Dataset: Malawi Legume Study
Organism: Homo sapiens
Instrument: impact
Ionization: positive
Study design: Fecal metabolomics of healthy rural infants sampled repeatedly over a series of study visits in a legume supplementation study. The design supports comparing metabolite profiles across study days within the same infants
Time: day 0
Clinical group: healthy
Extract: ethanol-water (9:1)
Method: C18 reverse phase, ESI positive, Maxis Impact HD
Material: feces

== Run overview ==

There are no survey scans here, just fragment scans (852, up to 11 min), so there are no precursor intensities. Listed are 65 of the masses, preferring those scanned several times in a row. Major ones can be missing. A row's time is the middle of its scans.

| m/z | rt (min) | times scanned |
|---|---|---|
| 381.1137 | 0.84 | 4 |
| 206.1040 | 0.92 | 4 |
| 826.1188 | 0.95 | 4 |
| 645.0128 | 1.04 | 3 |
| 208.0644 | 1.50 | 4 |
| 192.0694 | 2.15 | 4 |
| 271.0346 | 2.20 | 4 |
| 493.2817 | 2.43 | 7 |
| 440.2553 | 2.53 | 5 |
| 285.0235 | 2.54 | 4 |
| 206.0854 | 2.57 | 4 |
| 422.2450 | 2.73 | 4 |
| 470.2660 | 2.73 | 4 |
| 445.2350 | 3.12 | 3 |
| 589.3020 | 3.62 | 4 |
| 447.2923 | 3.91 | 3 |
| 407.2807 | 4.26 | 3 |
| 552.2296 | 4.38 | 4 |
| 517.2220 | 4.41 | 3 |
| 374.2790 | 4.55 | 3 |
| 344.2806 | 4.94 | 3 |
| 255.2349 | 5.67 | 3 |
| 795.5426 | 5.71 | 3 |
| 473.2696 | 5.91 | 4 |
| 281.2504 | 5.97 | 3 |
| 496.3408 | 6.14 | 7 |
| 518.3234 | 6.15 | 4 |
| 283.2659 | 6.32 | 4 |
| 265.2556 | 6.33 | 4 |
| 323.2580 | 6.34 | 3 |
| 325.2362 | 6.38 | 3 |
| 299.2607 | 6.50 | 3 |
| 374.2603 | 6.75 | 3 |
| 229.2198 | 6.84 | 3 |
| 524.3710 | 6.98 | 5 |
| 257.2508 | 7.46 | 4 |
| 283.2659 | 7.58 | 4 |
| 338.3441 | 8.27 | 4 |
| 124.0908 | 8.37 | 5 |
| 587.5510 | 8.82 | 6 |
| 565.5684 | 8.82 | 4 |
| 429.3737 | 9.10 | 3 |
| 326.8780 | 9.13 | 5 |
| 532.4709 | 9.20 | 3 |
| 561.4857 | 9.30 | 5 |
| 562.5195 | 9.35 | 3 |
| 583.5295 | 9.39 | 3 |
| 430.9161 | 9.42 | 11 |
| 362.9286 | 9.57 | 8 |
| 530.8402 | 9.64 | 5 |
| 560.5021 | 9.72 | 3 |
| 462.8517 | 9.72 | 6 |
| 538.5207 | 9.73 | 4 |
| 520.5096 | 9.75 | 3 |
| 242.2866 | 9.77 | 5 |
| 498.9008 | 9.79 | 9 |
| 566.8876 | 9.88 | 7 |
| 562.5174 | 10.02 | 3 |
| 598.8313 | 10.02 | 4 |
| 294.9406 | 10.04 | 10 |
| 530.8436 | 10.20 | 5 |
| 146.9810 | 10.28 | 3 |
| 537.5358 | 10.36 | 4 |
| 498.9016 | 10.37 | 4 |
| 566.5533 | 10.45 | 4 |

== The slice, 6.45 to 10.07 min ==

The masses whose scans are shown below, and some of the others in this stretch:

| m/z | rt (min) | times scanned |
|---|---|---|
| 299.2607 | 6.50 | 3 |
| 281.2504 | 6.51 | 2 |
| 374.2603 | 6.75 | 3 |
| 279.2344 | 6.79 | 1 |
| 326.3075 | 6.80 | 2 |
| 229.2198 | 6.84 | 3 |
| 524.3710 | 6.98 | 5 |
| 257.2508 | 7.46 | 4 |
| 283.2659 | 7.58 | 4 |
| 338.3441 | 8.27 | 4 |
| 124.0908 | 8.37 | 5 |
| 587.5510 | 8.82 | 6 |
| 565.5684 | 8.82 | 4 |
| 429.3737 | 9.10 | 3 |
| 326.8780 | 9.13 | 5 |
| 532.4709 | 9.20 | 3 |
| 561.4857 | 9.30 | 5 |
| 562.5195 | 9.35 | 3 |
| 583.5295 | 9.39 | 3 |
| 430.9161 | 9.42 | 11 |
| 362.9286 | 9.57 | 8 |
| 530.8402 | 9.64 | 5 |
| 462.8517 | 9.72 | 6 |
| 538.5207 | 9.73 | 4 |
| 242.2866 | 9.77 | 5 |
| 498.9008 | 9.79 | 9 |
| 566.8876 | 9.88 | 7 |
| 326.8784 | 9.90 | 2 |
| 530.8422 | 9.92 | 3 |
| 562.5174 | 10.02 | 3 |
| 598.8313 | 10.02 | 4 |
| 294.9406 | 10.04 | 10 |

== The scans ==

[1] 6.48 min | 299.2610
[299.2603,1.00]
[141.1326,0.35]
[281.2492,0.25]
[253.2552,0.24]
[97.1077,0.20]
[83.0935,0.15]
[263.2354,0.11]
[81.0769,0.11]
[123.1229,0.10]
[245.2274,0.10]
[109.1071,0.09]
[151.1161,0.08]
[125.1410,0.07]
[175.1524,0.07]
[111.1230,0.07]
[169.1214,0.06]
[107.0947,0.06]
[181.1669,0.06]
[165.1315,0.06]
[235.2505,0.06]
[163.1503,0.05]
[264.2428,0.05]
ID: Ion formula C18H35O3+; adduct and structure open. This scan alone may not settle the call.

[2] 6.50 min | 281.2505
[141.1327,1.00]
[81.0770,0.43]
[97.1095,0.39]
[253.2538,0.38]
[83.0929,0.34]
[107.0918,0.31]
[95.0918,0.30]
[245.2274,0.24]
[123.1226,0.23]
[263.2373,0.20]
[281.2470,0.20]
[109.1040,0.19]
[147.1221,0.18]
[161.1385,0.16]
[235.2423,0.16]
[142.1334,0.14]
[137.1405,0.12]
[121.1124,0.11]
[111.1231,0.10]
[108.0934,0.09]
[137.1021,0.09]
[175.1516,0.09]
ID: Unknown.

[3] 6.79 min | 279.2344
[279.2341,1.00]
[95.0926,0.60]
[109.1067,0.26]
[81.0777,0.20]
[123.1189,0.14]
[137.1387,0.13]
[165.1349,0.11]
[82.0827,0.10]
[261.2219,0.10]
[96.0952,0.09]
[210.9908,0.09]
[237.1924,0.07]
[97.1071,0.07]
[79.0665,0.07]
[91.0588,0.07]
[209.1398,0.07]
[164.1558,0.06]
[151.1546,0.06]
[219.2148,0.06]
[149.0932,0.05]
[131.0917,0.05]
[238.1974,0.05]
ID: Best ion formula, uncertain: C18H31O2+. This scan alone may not settle the call. Some main peaks are unassigned, so the spectrum may be mixed.

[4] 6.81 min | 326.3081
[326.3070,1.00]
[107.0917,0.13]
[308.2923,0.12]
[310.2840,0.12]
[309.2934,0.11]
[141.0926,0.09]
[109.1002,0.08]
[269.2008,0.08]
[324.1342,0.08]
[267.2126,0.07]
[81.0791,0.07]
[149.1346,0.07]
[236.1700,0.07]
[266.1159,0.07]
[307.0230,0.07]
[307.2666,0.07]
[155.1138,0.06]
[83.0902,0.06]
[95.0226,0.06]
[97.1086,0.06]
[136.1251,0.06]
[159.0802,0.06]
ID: Best ion formula, uncertain: C20H40NO2+. This scan alone may not settle the call.

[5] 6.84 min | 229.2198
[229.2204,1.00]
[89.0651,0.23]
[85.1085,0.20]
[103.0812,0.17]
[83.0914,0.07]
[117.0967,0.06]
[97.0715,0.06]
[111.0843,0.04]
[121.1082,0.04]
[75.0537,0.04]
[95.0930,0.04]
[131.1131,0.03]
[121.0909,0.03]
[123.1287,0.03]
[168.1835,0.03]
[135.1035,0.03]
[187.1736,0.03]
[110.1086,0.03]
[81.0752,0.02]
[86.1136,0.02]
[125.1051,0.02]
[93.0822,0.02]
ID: Losses from the precursor: C3H6 to 187.1736.

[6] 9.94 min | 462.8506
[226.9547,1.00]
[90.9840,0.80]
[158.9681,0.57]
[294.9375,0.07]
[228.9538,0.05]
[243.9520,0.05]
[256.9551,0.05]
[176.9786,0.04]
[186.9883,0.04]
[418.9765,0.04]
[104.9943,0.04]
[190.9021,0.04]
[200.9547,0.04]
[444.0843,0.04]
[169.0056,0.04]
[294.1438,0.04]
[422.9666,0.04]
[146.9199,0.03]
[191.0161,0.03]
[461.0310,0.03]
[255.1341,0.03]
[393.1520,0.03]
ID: Probably not a sample metabolite as such: salt cluster ion, C4H8O10Cl2Na6K+. This scan alone may not settle the call. Estimated probability 0.84.

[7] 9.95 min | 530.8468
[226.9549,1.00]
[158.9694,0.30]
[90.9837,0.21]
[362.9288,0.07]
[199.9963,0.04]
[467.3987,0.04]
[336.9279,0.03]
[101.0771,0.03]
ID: Likely inorganic or metal-containing ion. Estimated probability 0.80.

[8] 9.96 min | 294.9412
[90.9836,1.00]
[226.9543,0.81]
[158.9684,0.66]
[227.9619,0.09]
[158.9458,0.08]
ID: Likely salt cluster ion. Estimated probability 0.80.

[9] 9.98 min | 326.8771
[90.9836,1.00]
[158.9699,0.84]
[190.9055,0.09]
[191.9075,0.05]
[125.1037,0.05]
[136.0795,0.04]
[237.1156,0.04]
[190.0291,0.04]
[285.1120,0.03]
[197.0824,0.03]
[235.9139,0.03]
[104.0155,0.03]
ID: Likely inorganic or metal-containing ion. This scan alone may not settle the call. Estimated probability 0.60.

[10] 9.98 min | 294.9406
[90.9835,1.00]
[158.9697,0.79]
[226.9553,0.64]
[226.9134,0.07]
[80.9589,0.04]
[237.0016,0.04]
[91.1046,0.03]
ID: Likely salt cluster ion. Estimated probability 0.80.

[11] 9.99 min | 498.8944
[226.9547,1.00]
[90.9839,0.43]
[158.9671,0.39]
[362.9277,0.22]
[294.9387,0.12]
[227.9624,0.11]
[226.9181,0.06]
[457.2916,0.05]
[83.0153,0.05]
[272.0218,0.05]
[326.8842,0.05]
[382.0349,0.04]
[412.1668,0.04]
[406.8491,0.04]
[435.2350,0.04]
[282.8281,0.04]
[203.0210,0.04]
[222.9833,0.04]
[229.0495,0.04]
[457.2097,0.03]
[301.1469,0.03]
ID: Likely inorganic or metal-containing ion. Estimated probability 0.80.

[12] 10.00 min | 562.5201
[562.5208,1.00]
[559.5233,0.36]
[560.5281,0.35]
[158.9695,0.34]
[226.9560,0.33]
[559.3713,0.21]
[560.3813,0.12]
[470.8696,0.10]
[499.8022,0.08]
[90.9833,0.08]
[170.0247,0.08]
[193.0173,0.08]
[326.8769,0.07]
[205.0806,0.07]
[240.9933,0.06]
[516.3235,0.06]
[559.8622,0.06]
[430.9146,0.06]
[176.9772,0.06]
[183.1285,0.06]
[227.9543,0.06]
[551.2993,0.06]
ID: Best ion formula, uncertain: C36H68NO3+. This scan alone may not settle the call. Some main peaks are unassigned, so the spectrum may be mixed.

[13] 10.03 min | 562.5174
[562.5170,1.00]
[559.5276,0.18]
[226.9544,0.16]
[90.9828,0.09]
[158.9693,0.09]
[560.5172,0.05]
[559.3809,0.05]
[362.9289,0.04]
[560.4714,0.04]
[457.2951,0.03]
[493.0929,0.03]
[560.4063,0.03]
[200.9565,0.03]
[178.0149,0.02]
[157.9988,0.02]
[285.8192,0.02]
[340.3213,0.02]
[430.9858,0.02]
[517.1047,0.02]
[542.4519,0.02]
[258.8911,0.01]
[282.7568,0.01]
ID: Best ion formula, uncertain: C36H68NO3+. This scan alone may not settle the call.

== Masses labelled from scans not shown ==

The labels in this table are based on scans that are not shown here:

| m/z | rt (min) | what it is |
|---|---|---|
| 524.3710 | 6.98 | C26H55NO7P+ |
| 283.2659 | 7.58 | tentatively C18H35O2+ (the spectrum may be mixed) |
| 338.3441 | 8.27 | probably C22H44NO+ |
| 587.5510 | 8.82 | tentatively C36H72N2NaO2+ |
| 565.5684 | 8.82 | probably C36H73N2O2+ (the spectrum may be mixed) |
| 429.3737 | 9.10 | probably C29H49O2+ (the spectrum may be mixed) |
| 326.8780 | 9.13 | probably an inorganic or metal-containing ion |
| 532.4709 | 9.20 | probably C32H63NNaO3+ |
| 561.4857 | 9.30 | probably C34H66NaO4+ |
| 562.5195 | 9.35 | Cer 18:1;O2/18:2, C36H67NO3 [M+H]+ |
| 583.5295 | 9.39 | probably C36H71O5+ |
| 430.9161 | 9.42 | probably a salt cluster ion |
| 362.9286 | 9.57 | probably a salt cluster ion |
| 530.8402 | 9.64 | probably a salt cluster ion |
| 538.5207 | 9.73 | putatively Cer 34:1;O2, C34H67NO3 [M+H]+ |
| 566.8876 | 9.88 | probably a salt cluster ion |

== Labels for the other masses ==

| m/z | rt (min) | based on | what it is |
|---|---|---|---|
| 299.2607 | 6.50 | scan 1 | probably C18H35O3+ |
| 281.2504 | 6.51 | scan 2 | no label |
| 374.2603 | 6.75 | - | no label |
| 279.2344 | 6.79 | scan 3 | tentatively C18H31O2+ (the spectrum may be mixed) |
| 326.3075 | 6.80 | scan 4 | tentatively C20H40NO2+ |
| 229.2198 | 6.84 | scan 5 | no label |
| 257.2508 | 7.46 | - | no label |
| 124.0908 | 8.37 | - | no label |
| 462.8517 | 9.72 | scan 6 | probably a salt cluster ion |
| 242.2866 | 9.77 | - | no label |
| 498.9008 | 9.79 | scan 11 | probably an inorganic or metal-containing ion |
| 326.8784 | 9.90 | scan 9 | probably an inorganic or metal-containing ion |
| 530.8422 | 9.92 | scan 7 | probably an inorganic or metal-containing ion |
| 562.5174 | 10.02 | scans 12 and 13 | tentatively C36H68NO3+ (the spectrum may be mixed) |
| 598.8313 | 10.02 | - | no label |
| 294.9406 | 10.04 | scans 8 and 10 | probably a salt cluster ion |